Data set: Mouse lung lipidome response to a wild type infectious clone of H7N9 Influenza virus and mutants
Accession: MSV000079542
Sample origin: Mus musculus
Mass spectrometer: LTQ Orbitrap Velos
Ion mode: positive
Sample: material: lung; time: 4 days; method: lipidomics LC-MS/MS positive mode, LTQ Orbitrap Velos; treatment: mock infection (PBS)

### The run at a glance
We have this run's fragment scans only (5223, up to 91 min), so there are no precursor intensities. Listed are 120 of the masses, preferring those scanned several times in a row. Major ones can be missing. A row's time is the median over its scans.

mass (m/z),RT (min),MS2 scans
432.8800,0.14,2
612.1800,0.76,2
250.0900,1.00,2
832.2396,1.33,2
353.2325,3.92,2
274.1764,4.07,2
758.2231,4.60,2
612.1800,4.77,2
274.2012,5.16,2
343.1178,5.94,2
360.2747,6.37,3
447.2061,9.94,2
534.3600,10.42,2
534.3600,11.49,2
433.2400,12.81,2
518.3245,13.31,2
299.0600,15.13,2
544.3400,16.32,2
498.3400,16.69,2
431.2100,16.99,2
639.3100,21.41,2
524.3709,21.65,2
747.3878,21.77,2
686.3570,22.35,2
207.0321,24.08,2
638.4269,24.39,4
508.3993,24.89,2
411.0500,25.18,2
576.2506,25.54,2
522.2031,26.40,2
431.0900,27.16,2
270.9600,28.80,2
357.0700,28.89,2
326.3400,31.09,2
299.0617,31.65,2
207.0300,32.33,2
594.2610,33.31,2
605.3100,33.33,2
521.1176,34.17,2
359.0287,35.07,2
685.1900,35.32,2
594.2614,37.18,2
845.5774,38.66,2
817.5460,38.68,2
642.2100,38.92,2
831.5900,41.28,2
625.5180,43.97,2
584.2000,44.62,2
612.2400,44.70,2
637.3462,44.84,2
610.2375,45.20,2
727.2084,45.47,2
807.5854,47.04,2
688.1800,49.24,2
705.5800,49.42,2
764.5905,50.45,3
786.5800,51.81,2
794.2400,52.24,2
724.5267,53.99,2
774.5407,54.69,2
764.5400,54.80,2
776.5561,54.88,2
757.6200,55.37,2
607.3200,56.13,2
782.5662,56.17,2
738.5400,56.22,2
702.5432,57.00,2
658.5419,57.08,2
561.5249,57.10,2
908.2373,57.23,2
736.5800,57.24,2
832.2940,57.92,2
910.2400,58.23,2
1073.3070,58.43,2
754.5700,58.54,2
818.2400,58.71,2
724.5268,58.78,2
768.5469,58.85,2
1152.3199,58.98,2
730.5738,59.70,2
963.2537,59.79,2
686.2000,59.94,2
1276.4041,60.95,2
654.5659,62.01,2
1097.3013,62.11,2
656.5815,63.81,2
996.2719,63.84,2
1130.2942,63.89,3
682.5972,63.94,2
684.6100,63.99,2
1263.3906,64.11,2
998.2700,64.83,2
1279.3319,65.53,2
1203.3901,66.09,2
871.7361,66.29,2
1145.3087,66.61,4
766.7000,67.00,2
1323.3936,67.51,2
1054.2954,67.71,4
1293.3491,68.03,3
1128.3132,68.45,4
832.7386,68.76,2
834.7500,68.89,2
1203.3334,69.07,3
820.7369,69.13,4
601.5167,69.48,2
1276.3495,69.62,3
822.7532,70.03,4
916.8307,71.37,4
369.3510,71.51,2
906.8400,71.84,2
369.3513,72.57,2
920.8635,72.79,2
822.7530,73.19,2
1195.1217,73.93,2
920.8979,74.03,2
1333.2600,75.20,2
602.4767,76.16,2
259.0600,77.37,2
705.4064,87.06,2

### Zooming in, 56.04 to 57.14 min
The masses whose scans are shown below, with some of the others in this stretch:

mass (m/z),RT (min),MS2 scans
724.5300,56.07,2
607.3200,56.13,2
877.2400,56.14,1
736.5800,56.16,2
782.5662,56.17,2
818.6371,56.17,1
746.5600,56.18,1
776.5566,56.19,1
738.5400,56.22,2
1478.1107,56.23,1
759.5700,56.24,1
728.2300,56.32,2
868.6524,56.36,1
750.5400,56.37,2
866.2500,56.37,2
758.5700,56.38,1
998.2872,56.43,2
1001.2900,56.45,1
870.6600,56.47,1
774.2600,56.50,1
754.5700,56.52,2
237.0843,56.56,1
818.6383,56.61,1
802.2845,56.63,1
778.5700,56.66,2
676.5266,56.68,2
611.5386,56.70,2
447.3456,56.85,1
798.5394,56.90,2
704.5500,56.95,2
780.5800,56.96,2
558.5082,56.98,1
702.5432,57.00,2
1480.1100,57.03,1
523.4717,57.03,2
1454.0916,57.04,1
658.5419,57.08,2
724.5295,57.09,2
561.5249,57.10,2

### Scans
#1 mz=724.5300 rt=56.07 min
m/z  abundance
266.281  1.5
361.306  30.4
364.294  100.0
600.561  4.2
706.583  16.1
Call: Ion formula C41H75NO7P+; adduct and structure open. A better scan would help confirm this. Much of the strong signal is not assigned to this ion.

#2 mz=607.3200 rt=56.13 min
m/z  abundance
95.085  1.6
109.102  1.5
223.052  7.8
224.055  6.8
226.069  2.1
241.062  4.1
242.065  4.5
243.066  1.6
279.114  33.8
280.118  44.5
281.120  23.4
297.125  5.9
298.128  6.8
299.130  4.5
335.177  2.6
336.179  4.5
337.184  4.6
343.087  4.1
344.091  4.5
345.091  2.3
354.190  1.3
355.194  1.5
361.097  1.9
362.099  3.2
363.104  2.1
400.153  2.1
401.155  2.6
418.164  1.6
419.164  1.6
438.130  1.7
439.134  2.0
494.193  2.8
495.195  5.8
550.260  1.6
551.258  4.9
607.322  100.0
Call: Ion formula probably C33H51O6P2+. The selected precursor is its M+2 isotope peak.

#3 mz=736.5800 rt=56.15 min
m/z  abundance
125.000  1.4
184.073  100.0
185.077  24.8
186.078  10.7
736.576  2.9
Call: Tentatively the lipid PC O-32:0;O (C40H82NO8P, [M+H]+). (p = 0.83).
Fragment ions: 184.073 = C5H15NO4P+

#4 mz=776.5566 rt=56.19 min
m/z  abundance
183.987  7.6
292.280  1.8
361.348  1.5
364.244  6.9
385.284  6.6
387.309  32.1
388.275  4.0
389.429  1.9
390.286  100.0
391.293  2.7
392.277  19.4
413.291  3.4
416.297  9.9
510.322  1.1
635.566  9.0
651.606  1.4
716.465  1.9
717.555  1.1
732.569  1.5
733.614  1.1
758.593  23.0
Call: Ion formula probably C45H79NO7P+. A better scan would help confirm this.

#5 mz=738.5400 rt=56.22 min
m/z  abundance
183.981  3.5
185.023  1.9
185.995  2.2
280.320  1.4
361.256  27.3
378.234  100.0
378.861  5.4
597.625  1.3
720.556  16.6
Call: C42H77NO7P+; most likely C42H76NO7P as [M+H]+. No structure assigned. (p = 0.82) Class: Glycerophospholipids. A better scan would help confirm this.

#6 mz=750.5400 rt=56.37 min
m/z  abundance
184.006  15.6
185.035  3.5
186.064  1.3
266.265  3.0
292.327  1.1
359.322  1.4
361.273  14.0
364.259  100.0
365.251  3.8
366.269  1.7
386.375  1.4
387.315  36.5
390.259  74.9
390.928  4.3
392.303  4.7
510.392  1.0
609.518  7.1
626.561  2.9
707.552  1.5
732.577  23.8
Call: Ion formula probably C43H77NO7P+. A better scan would help confirm this.

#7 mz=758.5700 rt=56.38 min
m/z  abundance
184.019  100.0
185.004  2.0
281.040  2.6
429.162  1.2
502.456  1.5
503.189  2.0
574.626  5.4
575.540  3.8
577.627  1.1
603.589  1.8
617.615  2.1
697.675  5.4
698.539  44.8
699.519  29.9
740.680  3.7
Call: Ion formula probably C42H81NO8P+. A better scan would help confirm this. Much of the strong signal is not assigned to this ion.

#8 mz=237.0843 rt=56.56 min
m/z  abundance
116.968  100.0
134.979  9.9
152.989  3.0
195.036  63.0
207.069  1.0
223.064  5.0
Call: Reads as calcium adduct ion (CaC8H21O3S+). (p = 0.93)

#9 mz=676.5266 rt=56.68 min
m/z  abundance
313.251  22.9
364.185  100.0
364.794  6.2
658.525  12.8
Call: Ion formula C37H75NO7P+; adduct and structure open. A better scan would help confirm this.

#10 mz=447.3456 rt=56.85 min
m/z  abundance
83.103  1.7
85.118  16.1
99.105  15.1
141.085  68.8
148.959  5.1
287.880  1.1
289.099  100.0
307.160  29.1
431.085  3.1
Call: Ion formula probably C28H47O4+. A better scan would help confirm this. Much of the strong signal is not assigned to this ion.

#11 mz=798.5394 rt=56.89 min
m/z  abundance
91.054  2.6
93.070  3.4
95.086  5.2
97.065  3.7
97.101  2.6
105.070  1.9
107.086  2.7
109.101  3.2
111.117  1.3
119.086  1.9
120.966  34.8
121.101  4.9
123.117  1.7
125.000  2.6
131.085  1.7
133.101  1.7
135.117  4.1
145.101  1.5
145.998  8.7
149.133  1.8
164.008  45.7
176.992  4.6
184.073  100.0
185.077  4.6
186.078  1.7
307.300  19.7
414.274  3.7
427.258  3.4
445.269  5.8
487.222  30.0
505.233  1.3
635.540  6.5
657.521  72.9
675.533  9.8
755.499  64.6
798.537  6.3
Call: Ion formula C45H78NNaO7P+; adduct and structure open. (p = 0.92). Class: Glycerophospholipids.
Fragment ions: 798.537 = C45H78NNaO7P+ (precursor) | 755.499 = C43H73NaO7P+ (C2H5N lost) | 657.521 = C43H70NaO3+ | 487.222 = C25H37NaO6P+ | 445.269 = C21H43NaO6P+ | 307.300 = C21H39O+ | 176.992 = C3H7NaO5P+ | 164.008 = C2H8NNaO4P+ | 145.998 = C2H6NNaO3P+ | 135.117 = C10H15+ | 121.101 = C9H13+ | 95.086 = C7H11+

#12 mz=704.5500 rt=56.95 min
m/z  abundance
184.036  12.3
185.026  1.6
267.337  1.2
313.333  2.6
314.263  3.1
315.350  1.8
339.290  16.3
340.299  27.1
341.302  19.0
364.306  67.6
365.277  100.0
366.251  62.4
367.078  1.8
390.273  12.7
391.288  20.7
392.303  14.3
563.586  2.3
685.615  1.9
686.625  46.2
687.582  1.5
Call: Ion formula probably C39H77NO7P+. The selected precursor is its M+2 isotope peak.

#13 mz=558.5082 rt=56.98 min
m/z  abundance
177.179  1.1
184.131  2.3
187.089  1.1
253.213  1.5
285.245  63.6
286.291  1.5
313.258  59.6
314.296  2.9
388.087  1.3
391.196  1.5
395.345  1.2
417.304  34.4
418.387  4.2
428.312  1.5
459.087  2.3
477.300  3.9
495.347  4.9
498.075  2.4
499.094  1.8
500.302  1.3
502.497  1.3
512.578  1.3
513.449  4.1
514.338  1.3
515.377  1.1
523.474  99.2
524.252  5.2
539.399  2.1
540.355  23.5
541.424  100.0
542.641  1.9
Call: Ion formula probably C33H68NO5+. Much of the strong signal is not assigned to this ion.

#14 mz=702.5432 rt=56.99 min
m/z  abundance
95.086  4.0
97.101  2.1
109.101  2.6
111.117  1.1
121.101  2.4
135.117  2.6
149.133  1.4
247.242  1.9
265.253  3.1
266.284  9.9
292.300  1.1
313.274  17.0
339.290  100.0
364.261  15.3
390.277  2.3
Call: Ion formula C39H77NO7P+; adduct and structure open. (p = 0.99). Class: Glycerophospholipids.
Fragment ions: 364.261 = C18H39NO4P+ | 339.290 = C21H39O3+ | 313.274 = C19H37O3+ | 266.284 = C18H36N+

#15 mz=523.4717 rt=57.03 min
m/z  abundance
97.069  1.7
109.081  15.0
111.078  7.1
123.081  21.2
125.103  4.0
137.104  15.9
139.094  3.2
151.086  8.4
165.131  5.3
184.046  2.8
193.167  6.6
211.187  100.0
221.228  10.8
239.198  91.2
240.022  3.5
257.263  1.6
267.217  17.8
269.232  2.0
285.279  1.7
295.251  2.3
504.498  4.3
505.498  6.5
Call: Ion formula C33H63O4+; adduct and structure open. A better scan would help confirm this.

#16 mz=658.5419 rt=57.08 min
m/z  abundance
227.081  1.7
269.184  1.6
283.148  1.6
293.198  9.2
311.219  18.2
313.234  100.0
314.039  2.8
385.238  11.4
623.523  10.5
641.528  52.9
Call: Ion formula C41H72NO5+; adduct and structure open. A better scan would help confirm this.

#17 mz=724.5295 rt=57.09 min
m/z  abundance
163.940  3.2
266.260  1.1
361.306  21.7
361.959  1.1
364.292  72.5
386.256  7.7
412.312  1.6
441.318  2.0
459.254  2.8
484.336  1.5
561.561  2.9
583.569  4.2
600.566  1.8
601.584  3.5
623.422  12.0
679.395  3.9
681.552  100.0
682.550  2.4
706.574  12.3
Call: Ion formula probably C41H75NO7P+. A better scan would help confirm this.

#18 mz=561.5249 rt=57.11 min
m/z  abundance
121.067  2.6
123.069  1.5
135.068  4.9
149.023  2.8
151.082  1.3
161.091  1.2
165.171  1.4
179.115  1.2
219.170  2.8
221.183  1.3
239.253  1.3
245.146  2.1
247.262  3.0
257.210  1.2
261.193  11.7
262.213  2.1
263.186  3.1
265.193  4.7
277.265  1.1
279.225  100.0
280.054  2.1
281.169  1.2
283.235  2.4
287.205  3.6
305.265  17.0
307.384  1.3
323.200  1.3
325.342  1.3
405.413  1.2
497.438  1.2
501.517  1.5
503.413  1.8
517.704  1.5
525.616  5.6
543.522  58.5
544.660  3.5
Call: Ion formula probably C37H69O3+. A better scan would help confirm this. Much of the strong signal is not assigned to this ion.

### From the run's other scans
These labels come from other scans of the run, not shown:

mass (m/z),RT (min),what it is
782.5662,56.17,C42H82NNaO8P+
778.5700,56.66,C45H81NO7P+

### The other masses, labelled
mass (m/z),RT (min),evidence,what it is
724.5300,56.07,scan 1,probably C41H75NO7P+ (the spectrum may be mixed)
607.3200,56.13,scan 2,perhaps an isotope peak of C33H51O6P2+
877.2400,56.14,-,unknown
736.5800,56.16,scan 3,"tentatively PC O-32:0;O, C40H82NO8P [M+H]+"
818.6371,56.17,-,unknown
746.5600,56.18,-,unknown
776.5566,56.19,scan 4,tentatively C45H79NO7P+
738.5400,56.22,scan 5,probably C42H76NO7P [M+H]+
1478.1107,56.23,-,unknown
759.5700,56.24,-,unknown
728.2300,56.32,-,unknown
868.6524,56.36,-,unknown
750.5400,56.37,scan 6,tentatively C43H77NO7P+
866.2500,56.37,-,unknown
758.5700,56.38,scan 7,tentatively C42H81NO8P+ (the spectrum may be mixed)
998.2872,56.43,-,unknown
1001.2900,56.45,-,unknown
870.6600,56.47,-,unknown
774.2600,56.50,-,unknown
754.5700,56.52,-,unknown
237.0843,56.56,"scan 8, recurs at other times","probably a calcium adduct ion (perhaps background, or a peak's tail)"
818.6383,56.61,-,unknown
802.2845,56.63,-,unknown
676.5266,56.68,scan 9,probably C37H75NO7P+
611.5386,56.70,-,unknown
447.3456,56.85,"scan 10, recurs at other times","tentatively C28H47O4+ (the spectrum may be mixed) (perhaps background, or a peak's tail)"
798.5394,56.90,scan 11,C45H78NNaO7P+
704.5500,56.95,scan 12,perhaps an isotope peak of C39H77NO7P+
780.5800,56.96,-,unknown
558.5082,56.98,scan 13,tentatively C33H68NO5+ (the spectrum may be mixed)
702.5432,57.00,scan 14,C39H77NO7P+
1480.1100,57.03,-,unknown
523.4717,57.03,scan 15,probably C33H63O4+
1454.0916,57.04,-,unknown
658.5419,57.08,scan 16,probably C41H72NO5+
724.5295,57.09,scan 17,tentatively C41H75NO7P+
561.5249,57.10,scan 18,tentatively C37H69O3+ (the spectrum may be mixed)